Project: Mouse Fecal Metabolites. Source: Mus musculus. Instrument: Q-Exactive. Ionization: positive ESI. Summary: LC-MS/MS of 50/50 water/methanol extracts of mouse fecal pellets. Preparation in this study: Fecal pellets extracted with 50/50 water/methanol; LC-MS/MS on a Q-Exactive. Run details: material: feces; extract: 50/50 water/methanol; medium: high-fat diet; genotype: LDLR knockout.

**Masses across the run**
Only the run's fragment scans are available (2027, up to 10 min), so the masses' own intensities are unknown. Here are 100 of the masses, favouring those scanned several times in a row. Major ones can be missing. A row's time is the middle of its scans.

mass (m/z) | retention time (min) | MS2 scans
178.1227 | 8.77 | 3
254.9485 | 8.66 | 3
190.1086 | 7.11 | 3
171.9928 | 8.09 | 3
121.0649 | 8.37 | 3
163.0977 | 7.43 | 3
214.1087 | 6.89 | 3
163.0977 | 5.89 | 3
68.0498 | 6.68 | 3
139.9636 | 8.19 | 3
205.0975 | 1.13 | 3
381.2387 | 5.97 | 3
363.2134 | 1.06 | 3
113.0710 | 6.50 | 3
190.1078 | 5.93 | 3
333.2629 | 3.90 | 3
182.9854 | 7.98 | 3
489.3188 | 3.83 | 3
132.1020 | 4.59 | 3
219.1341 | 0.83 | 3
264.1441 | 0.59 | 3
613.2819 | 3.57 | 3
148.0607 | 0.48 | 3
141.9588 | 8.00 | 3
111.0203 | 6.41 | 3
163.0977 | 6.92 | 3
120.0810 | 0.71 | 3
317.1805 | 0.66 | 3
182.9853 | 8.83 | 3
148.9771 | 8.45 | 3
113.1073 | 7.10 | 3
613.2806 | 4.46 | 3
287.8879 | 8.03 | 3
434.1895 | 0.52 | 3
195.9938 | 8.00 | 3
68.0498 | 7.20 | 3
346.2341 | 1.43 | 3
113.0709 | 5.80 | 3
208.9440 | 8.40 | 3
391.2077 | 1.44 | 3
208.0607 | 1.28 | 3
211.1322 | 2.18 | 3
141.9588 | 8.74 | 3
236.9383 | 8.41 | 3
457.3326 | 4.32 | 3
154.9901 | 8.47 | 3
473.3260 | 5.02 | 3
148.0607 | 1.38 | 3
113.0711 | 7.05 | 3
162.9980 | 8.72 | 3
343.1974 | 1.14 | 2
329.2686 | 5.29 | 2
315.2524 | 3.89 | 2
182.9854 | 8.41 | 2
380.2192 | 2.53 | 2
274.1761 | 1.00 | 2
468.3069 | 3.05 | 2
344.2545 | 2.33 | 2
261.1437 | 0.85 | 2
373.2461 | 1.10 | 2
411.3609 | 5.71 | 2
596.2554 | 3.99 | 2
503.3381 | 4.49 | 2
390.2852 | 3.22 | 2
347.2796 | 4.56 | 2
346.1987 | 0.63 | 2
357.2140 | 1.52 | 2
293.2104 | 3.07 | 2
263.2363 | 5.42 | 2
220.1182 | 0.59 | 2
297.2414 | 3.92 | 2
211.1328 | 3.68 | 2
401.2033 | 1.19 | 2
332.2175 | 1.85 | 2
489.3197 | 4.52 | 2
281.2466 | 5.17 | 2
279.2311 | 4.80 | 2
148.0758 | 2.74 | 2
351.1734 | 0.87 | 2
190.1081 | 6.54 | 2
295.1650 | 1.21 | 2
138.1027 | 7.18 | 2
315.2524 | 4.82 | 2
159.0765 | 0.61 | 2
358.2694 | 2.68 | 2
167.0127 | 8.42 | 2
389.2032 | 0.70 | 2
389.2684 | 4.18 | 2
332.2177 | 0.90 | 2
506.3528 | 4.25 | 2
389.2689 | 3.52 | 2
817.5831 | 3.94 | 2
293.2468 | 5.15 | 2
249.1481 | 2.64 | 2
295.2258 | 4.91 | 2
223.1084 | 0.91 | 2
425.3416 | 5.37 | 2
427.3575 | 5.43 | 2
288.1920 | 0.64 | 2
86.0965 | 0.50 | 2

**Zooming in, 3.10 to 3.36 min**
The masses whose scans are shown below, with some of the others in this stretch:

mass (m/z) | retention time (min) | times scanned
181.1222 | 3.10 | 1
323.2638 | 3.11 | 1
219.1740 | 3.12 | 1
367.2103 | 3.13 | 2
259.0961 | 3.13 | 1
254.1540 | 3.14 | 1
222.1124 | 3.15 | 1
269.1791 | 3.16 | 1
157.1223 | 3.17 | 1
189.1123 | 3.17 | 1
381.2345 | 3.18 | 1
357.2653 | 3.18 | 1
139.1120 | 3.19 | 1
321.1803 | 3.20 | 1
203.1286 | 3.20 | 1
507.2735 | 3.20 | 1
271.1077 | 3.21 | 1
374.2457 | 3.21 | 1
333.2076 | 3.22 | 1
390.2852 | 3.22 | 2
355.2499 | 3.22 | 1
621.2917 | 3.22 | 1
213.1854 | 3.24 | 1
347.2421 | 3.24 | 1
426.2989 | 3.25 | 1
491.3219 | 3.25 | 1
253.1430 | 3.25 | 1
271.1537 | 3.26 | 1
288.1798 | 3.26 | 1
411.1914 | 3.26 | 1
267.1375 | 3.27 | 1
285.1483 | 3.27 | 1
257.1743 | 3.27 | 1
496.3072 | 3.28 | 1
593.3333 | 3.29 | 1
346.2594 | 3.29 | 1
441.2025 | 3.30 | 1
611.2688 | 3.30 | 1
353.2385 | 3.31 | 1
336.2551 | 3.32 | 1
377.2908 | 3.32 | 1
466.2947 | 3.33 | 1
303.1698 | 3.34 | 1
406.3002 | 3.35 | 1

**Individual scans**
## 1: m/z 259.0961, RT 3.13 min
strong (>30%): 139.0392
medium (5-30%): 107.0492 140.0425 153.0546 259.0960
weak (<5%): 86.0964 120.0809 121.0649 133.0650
Likely formula C15H14O4 ([M+H]+, ion C15H15O4+). Confidence 0.89.
Structure candidates for C15H14O4 [M+H]+, most likely first: Apigeniflavan, Oc1ccc(C2CCc3c(O)cc(O)cc3O2)cc1: 0.13 | 5'-Hydroxyequol, Oc1ccc(C2COc3cc(O)cc(O)c3C2)cc1: 0.11 | none of these: 0.76
Annotated peaks: 259.0960 precursor | 153.0546 C8H9O3+ (C7H6O lost) | 139.0392 C7H7O3+ (C8H8O lost) | 107.0492 C7H7O+ (C8H8O3 lost)

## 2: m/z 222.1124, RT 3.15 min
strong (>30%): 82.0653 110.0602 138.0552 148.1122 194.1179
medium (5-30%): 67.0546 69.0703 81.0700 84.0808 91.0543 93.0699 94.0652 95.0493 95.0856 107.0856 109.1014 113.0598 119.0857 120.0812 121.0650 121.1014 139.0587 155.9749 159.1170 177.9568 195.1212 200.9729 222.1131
Ion formula C12H16NO3+; adduct and structure open. Confidence 0.99.
Annotated peaks: 222.1131 precursor | 194.1179 C11H16NO2+ (CO lost) | 148.1122 C10H14N+ (C2H2O3 lost) | 138.0552 C7H8NO2+ (C5H8O lost) | 121.0650 C8H9O+ (C4H7NO2 lost) | 120.0812 C8H10N+ (C4H6O3 lost) | 119.0857 C9H11+ (C3H5NO3 lost) | 113.0598 C6H9O2+ (C6H7NO lost) | 110.0602 C6H8NO+ (C6H8O2 lost) | 109.1014 C8H13+ (C4H3NO3 lost) | 107.0856 C8H11+ (C4H5NO3 lost) | 95.0856 C7H11+ (C5H5NO3 lost) | 95.0493 C6H7O+ (C6H9NO2 lost) | 94.0652 C6H8N+ (C6H8O3 lost) | 93.0699 C7H9+ (C5H7NO3 lost) | 91.0543 C7H7+ (C5H9NO3 lost) | 84.0808 C5H10N+ (C7H6O3 lost) | 82.0653 C5H8N+ (C7H8O3 lost) | 81.0700 C6H9+ (C6H7NO3 lost) | 69.0703 C5H9+ (C7H7NO3 lost) | 67.0546 C5H7+ (C7H9NO3 lost)

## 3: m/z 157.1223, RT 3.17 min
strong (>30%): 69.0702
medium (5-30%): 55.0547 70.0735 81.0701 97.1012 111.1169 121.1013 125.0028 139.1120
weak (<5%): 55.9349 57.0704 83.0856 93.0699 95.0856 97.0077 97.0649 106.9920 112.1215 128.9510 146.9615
Ion formula C9H17O2+; adduct and structure open. Confidence 1.00.
Annotated peaks: 139.1120 C9H15O+ (H2O lost) | 111.1169 C8H15+ (CH2O2 lost) | 97.1012 C7H13+ (C2H4O2 lost) | 97.0649 C6H9O+ (C3H8O lost) | 81.0701 C6H9+ (C3H8O2 lost) | 69.0702 C5H9+ (C4H8O2 lost) | 55.0547 C4H7+ (C5H10O2 lost)

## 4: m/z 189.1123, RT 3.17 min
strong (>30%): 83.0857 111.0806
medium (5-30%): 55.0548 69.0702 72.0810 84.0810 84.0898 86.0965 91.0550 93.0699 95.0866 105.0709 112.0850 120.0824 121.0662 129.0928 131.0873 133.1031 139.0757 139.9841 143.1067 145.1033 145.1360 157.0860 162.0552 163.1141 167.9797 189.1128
Likely formula C9H16O4 ([M+H]+, ion C9H17O4+). Confidence 0.93.
Structure candidates for C9H16O4 [M+H]+, most likely first: Suberic acid monomethyl ester, COC(=O)CCCCCCC(=O)O: 0.08 | Azelaic acid, O=C(O)CCCCCCCC(=O)O: 0.04 | none of these: 0.88
Annotated peaks: 189.1128 precursor | 157.0860 C8H13O3+ (CH4O lost) | 143.1067 C8H15O2+ (CH2O2 lost) | 139.0757 C8H11O2+ | 121.0662 C8H9O+ | 111.0806 C7H11O+ (C2H6O3 lost) | 105.0709 C8H9+ | 95.0866 C7H11+ (C2H6O4 lost) | 93.0699 C7H9+ | 91.0550 C7H7+ | 83.0857 C6H11+ (C3H6O4 lost) | 69.0702 C5H9+ (C4H8O4 lost) | 55.0548 C4H7+ (C5H10O4 lost)

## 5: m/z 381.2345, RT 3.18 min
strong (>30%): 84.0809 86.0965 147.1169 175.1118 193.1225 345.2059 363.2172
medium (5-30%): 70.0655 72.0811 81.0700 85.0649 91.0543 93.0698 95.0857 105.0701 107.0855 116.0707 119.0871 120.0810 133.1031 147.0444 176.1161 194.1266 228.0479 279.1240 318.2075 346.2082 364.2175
Fragments with one fitting formula: 147.1169 C11H15+, 120.0810 C8H10N+, 116.0707 C5H10NO2+, 105.0701 C8H9+, 95.0857 C7H11+, 91.0543 C7H7+, 86.0965 C5H12N+, 84.0809 C5H10N+, 81.0700 C6H9+, 72.0811 C4H10N+, 70.0655 C4H8N+. Often a marker: 120.0810 (phenylalanine immonium), 86.0965 (leucine or isoleucine immonium), 84.0809 (lysine or pipecolate immonium); isomers are possible.

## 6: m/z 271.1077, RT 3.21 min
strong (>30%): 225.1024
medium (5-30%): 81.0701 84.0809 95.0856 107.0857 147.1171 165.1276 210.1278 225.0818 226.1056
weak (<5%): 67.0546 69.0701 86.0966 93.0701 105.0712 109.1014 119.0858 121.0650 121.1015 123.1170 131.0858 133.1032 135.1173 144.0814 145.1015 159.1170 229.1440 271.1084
Tentative composition C15H15N2O3+. Confidence 0.56.
Annotated peaks: 271.1084 precursor | 225.1024 C14H13N2O+ (CH2O2 lost) | 145.1015 C11H13+ (C4H2N2O3 lost) | 144.0814 C10H10N+ (C5H5NO3 lost) | 107.0857 C8H11+ (C7H4N2O3 lost) | 105.0712 C8H9+ (C7H6N2O3 lost) | 95.0856 C7H11+ (C8H4N2O3 lost) | 84.0809 C5H10N+ (C10H5NO3 lost) | 81.0701 C6H9+ (C9H6N2O3 lost)

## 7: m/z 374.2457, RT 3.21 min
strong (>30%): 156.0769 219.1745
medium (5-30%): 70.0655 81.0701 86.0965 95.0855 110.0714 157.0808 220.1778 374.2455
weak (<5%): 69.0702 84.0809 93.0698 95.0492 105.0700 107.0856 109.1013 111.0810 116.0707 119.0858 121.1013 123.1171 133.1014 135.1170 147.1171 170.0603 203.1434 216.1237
Likely formula C21H31N3O3 ([M+H]+, ion C21H32N3O3+). Confidence 0.94. Likely class: Carboxylic acids and derivatives.
Structure candidates for C21H31N3O3 [M+H]+, most likely first: CC(C)(C)c1cc(CNC(Cc2cnc[nH]2)C(=O)O)cc(C(C)(C)C)c1O (in silico): 0.20 | none of these: 0.80
Annotated peaks: 374.2455 precursor | 219.1745 C15H23O+ (C6H9N3O2 lost) | 203.1434 C14H19O+ (C7H13N3O2 lost) | 156.0769 C6H10N3O2+ | 116.0707 C5H10NO2+ | 110.0714 C5H8N3+ | 109.1013 C8H13+ | 107.0856 C8H11+ | 95.0855 C7H11+ | 86.0965 C5H12N+ | 81.0701 C6H9+ | 70.0655 C4H8N+

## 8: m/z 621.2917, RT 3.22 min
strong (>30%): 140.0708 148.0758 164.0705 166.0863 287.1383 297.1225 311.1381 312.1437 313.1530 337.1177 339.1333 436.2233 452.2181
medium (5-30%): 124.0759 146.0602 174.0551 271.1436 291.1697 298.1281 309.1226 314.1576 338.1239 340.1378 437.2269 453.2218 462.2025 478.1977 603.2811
Likely formula C33H40N4O8 ([M+H]+, ion C33H41N4O8+). Confidence 0.98.
Annotated peaks: 603.2811 C33H39N4O7+ (H2O lost) | 338.1239 C16H20NO7+ | 297.1225 C17H17N2O3+ | 291.1697 C16H23N2O3+ | 287.1383 C16H19N2O3+ | 271.1436 C16H19N2O2+ | 174.0551 C10H8NO2+ | 166.0863 C9H12NO2+ | 164.0705 C9H10NO2+ | 148.0758 C9H10NO+ | 146.0602 C9H8NO+ | 140.0708 C7H10NO2+ | 124.0759 C7H10NO+

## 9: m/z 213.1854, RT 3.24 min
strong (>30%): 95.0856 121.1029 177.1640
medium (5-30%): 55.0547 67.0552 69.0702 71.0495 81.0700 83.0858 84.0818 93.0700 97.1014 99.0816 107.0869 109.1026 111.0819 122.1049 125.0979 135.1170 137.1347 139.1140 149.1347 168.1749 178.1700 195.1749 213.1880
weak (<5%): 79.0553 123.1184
Likely formula C13H24O2 ([M+H]+, ion C13H25O2+). Confidence 0.87.
Annotated peaks: 195.1749 C13H23O+ (H2O lost) | 177.1640 C13H21+ (2 H2O lost) | 135.1170 C10H15+ | 123.1184 C9H15+ (C4H10O2 lost) | 111.0819 C7H11O+ (C6H14O lost) | 109.1026 C8H13+ (C5H12O2 lost) | 107.0869 C8H11+ | 99.0816 C6H11O+ (C7H14O lost) | 97.1014 C7H13+ (C6H12O2 lost) | 95.0856 C7H11+ (C6H14O2 lost) | 93.0700 C7H9+ | 83.0858 C6H11+ (C7H14O2 lost) | 81.0700 C6H9+ (C7H16O2 lost) | 79.0553 C6H7+ | 71.0495 C4H7O+ (C9H18O lost) | 69.0702 C5H9+ (C8H16O2 lost) | 67.0552 C5H7+ (C8H18O2 lost) | 55.0547 C4H7+ (C9H18O2 lost)

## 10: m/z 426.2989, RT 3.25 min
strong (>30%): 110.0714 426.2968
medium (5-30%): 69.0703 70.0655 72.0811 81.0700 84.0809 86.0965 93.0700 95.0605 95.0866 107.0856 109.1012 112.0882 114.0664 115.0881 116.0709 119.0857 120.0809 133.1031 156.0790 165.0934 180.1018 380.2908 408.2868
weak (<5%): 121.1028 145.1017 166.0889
Candidate ion formulas, none certain: C22H40N3O5+ 0.16. Mass differences fit H2O to 408.2868. Fragments with one fitting formula: 145.1017 C11H13+, 120.0809 C8H10N+, 119.0857 C9H11+, 116.0709 C5H10NO2+, 115.0881 C5H11N2O+, 107.0856 C8H11+, 95.0866 C7H11+, 95.0605 C5H7N2+, 93.0700 C7H9+, 86.0965 C5H12N+, 84.0809 C5H10N+, 81.0700 C6H9+, 72.0811 C4H10N+, 70.0655 C4H8N+, 69.0703 C5H9+. Often a marker: 120.0809 (phenylalanine immonium), 86.0965 (leucine or isoleucine immonium), 84.0809 (lysine or pipecolate immonium); isomers are possible.

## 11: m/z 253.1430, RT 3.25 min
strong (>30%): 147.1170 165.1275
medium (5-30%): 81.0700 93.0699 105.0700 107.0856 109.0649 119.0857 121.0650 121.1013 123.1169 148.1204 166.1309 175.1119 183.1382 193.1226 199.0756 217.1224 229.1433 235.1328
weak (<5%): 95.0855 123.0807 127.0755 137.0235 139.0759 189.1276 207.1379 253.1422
Ion formula C14H21O4+; adduct and structure open. Confidence 0.99.
Annotated peaks: 253.1422 precursor | 235.1328 C14H19O3+ (H2O lost) | 217.1224 C14H17O2+ (2 H2O lost) | 207.1379 C13H19O2+ (CH2O2 lost) | 193.1226 C12H17O2+ (C2H4O2 lost) | 189.1276 C13H17O+ (CH2O2 + H2O lost) | 183.1382 C11H19O2+ (C3H2O2 lost) | 175.1119 C12H15O+ (C2H6O3 lost) | 165.1275 C11H17O+ (C3H4O3 lost) | 147.1170 C11H15+ (C3H6O4 lost) | 139.0759 C8H11O2+ (C6H10O2 lost) | 137.0235 C7H5O3+ (C7H16O lost) | 127.0755 C7H11O2+ (C7H10O2 lost) | 123.1169 C9H15+ (C5H6O4 lost) | 123.0807 C8H11O+ (C6H10O3 lost) | 121.0650 C8H9O+ (C6H12O3 lost) | 119.0857 C9H11+ (C5H10O4 lost) | 109.0649 C7H9O+ (C7H12O3 lost) | 107.0856 C8H11+ (C6H10O4 lost) | 105.0700 C8H9+ (C6H12O4 lost) | 95.0855 C7H11+ (C7H10O4 lost) | 93.0699 C7H9+ (C7H12O4 lost) | 81.0700 C6H9+ (C8H12O4 lost)

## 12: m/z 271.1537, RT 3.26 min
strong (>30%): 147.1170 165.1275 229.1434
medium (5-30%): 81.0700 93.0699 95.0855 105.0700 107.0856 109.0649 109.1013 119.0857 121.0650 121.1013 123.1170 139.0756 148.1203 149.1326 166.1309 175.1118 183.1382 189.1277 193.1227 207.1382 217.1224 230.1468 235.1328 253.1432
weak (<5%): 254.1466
Likely formula C14H22O5 ([M+H]+, ion C14H23O5+). Confidence 0.92.
Annotated peaks: 253.1432 C14H21O4+ (H2O lost) | 235.1328 C14H19O3+ (2 H2O lost) | 229.1434 C12H21O4+ (C2H2O lost) | 217.1224 C14H17O2+ (3 H2O lost) | 207.1382 C13H19O2+ (CH2O2 + H2O lost) | 193.1227 C12H17O2+ (C2H6O3 lost) | 189.1277 C13H17O+ | 183.1382 C11H19O2+ (C3H4O3 lost) | 175.1118 C12H15O+ | 165.1275 C11H17O+ (C3H6O4 lost) | 149.1326 C11H17+ (C3H6O5 lost) | 147.1170 C11H15+ (C3H8O5 lost) | 139.0756 C8H11O2+ (C6H12O3 lost) | 123.1170 C9H15+ (C5H8O5 lost) | 121.0650 C8H9O+ (C6H14O4 lost) | 119.0857 C9H11+ (C5H12O5 lost) | 109.1013 C8H13+ (C6H10O5 lost) | 109.0649 C7H9O+ (C7H14O4 lost) | 107.0856 C8H11+ (C6H12O5 lost) | 105.0700 C8H9+ (C6H14O5 lost) | 95.0855 C7H11+ (C7H12O5 lost) | 93.0699 C7H9+ (C7H14O5 lost) | 81.0700 C6H9+ (C8H14O5 lost)

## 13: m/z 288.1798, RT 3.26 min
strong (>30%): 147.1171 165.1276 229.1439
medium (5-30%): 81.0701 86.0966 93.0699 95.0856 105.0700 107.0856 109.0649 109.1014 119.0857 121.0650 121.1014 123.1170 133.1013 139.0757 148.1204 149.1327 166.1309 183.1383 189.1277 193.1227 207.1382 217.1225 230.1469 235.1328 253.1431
Appears at about the same time as scan 12, and together they fit one molecule, C14H22O5, as [M+H]+ there and [M+NH4]+ here. The ion is then C14H26NO5+.
Annotated peaks: 253.1431 C14H21O4+ (H2O + NH3 lost) | 235.1328 C14H19O3+ (2 H2O + NH3 lost) | 229.1439 C12H21O4+ (C2H5NO lost) | 217.1225 C14H17O2+ | 207.1382 C13H19O2+ | 193.1227 C12H17O2+ | 189.1277 C13H17O+ | 183.1383 C11H19O2+ (C3H7NO3 lost) | 165.1276 C11H17O+ (C3H9NO4 lost) | 149.1327 C11H17+ (C3H9NO5 lost) | 147.1171 C11H15+ | 139.0757 C8H11O2+ (C6H15NO3 lost) | 133.1013 C10H13+ | 123.1170 C9H15+ (C5H11NO5 lost) | 121.0650 C8H9O+ | 119.0857 C9H11+ | 109.1014 C8H13+ (C6H13NO5 lost) | 109.0649 C7H9O+ (C7H17NO4 lost) | 107.0856 C8H11+ (C6H15NO5 lost) | 105.0700 C8H9+ | 95.0856 C7H11+ (C7H15NO5 lost) | 93.0699 C7H9+ (C7H17NO5 lost) | 81.0701 C6H9+

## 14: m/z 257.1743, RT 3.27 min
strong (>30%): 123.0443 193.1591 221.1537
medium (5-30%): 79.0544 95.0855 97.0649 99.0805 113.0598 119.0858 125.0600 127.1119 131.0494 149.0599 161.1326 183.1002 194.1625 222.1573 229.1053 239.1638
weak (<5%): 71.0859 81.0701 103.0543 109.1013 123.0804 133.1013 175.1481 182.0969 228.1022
Likely formula C14H24O4 ([M+H]+, ion C14H25O4+). Confidence 0.94.
Annotated peaks: 239.1638 C14H23O3+ (H2O lost) | 221.1537 C14H21O2+ (2 H2O lost) | 193.1591 C13H21O+ (CH2O2 + H2O lost) | 183.1002 C10H15O3+ (C4H10O lost) | 175.1481 C13H19+ | 161.1326 C12H17+ | 131.0494 C9H7O+ | 127.1119 C8H15O+ (C6H10O3 lost) | 125.0600 C7H9O2+ (C7H16O2 lost) | 123.0804 C8H11O+ (C6H14O3 lost) | 123.0443 C7H7O2+ | 119.0858 C9H11+ | 113.0598 C6H9O2+ (C8H16O2 lost) | 109.1013 C8H13+ (C6H12O4 lost) | 103.0543 C8H7+ | 99.0805 C6H11O+ (C8H14O3 lost) | 97.0649 C6H9O+ (C8H16O3 lost) | 95.0855 C7H11+ (C7H14O4 lost) | 79.0544 C6H7+ (C8H18O4 lost) | 71.0859 C5H11+ (C9H14O4 lost)

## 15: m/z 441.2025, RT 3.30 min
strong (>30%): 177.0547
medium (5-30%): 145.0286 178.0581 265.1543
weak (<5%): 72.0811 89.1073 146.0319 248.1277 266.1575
Putatively Diferuloyl putrescine (C24H28N2O6, [M+H]+): c1(C=CC(=O)NCCCCNC(=O)C=Cc2ccc(O)c(OC)c2)ccc(O)c(OC)c1.
Annotated peaks: 265.1543 C14H21N2O3+ (C10H8O3 lost) | 248.1277 C14H18NO3+ (C10H11NO3 lost) | 177.0547 C10H9O3+ feruloyl acylium | 145.0286 C9H5O2+

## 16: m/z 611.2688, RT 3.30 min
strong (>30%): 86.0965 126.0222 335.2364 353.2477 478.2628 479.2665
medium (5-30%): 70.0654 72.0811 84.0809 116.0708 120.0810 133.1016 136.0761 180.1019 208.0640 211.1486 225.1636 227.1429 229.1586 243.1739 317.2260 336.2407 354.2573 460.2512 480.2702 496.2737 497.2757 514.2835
Likely formula C26H43NO10S2 ([M+NH4]+, ion C26H47N2O10S2+). Confidence 0.80.
Annotated peaks: 514.2835 C26H44NO7S+ (H3NO3S lost) | 496.2737 C23H46NO6S2+ (C3HNO4 lost) | 243.1739 C17H23O+ | 229.1586 C16H21O+ | 227.1429 C16H19O+ | 225.1636 C17H21+ | 211.1486 C16H19+ | 208.0640 C7H14NO4S+ | 180.1019 C10H14NO2+ | 136.0761 C8H10NO+ | 133.1016 C10H13+ | 126.0222 C2H8NO3S+ | 120.0810 C8H10N+ | 116.0708 C5H10NO2+ | 86.0965 C5H12N+ | 84.0809 C5H10N+ | 72.0811 C4H10N+ | 70.0654 C4H8N+

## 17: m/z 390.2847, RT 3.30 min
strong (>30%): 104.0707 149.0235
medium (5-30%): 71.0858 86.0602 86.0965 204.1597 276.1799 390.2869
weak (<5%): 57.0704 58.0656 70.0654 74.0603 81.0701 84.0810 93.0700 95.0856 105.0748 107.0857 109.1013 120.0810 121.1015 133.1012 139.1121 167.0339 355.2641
Tentative composition C20H40NO6+. This spectrum alone may not be enough to confirm it. Confidence 0.52.
Annotated peaks: 390.2869 precursor | 276.1799 C13H26NO5+ (C7H14O lost) | 204.1597 C10H22NO3+ (C10H18O3 lost) | 149.0235 C8H5O3+ | 71.0858 C5H11+

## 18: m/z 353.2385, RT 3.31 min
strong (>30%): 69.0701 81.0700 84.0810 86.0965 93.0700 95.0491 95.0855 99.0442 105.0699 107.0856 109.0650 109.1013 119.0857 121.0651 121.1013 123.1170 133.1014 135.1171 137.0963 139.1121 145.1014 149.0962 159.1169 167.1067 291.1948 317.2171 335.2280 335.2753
Candidate ion formulas, none certain: C14H33N4O6+ 0.49. Mass differences fit H2O to 335.2280, 2 H2O to 317.2171. Fragments with one fitting formula: 159.1169 C12H15+, 145.1014 C11H13+, 135.1171 C10H15+, 133.1014 C10H13+, 123.1170 C9H15+, 119.0857 C9H11+, 109.1013 C8H13+, 107.0856 C8H11+, 105.0699 C8H9+, 93.0700 C7H9+, 86.0965 C5H12N+, 84.0810 C5H10N+, 81.0700 C6H9+, 69.0701 C5H9+. Often a marker: 86.0965 (leucine or isoleucine immonium), 84.0810 (lysine or pipecolate immonium); isomers are possible.

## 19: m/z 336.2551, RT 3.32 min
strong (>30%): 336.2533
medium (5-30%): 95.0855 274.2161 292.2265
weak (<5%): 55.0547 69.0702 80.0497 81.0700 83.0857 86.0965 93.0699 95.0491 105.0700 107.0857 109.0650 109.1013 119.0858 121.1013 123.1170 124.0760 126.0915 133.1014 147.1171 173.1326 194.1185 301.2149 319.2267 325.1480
Ion formula C20H34NO3+; adduct and structure open. Confidence 0.98.
Annotated peaks: 336.2533 precursor | 319.2267 C20H31O3+ (NH3 lost) | 301.2149 C20H29O2+ (H2O + NH3 lost) | 292.2265 C18H30NO2+ (C2H4O lost) | 274.2161 C18H28NO+ (C2H6O2 lost) | 194.1185 C11H16NO2+ (C9H18O lost) | 173.1326 C13H17+ (C7H17NO3 lost) | 147.1171 C11H15+ (C9H19NO3 lost) | 133.1014 C10H13+ | 126.0915 C7H12NO+ | 124.0760 C7H10NO+ | 123.1170 C9H15+ | 119.0858 C9H11+ | 109.1013 C8H13+ | 109.0650 C7H9O+ | 107.0857 C8H11+ | 105.0700 C8H9+ | 95.0855 C7H11+ | 95.0491 C6H7O+ | 93.0699 C7H9+ | 86.0965 C5H12N+ | 83.0857 C6H11+ | 81.0700 C6H9+ | 80.0497 C5H6N+ | 69.0702 C5H9+ | 55.0547 C4H7+

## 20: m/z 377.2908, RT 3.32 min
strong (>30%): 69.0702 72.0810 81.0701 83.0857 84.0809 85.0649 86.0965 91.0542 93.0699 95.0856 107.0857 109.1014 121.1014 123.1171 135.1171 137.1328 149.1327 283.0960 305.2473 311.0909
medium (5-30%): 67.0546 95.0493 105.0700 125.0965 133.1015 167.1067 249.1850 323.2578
Mass differences fit 3 H2O to 323.2578. Fragments with one fitting formula: 149.1327 C11H17+, 137.1328 C10H17+, 135.1171 C10H15+, 133.1015 C10H13+, 123.1171 C9H15+, 109.1014 C8H13+, 107.0857 C8H11+, 105.0700 C8H9+, 95.0856 C7H11+, 93.0699 C7H9+, 86.0965 C5H12N+, 84.0809 C5H10N+, 83.0857 C6H11+, 81.0701 C6H9+, 72.0810 C4H10N+, 69.0702 C5H9+, 67.0546 C5H7+. Often a marker: 86.0965 (leucine or isoleucine immonium), 84.0809 (lysine or pipecolate immonium); isomers are possible.

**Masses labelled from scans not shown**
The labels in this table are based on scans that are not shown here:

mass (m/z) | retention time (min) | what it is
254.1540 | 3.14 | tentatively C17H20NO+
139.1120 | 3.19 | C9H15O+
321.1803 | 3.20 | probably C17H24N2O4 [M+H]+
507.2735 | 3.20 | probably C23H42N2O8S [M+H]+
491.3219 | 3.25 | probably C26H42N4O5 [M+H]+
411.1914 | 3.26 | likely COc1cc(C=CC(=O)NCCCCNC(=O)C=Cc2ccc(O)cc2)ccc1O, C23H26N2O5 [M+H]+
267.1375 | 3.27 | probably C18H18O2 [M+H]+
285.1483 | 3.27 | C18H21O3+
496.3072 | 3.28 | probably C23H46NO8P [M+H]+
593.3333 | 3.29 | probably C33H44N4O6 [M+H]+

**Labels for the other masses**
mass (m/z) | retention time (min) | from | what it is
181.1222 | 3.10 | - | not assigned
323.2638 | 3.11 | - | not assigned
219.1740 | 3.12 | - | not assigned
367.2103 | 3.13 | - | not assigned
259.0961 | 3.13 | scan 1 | probably C15H14O4 [M+H]+
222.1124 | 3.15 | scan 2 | C12H16NO3+
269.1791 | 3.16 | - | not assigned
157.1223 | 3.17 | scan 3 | C9H17O2+
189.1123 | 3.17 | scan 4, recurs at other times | probably C9H16O4 [M+H]+ (perhaps background, or a peak's tail)
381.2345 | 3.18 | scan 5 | not assigned
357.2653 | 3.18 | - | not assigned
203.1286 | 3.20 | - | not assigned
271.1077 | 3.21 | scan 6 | tentatively C15H15N2O3+
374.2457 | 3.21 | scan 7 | probably C21H31N3O3 [M+H]+
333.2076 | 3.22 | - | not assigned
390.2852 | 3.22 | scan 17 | tentatively C20H40NO6+
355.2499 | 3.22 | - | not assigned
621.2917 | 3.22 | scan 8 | probably C33H40N4O8 [M+H]+
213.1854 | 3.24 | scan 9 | probably C13H24O2 [M+H]+
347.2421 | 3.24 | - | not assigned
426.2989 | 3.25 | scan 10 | not assigned
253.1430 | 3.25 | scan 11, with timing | probably [M+H-H2O]+ of the molecule that gives 271.1537 (C14H22O5)
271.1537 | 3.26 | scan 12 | probably C14H22O5 [M+H]+
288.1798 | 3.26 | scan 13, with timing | probably [M+NH4]+ of the molecule that gives 271.1537 (C14H22O5)
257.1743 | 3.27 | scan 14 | probably C14H24O4 [M+H]+
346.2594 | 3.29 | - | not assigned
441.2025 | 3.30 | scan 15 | putatively Diferuloyl putrescine, C24H28N2O6 [M+H]+
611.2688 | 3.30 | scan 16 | probably C26H43NO10S2 [M+NH4]+
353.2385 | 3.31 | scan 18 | not assigned
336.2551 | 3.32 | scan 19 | C20H34NO3+
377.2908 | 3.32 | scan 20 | not assigned
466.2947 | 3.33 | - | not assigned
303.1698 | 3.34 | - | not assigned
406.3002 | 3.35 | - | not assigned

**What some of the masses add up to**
- At 3.26 min, 3 masses probably come from one molecule, C14H22O5: 271.1537 [M+H]+, 288.1798 [M+NH4]+ and 253.1430 [M+H-H2O]+.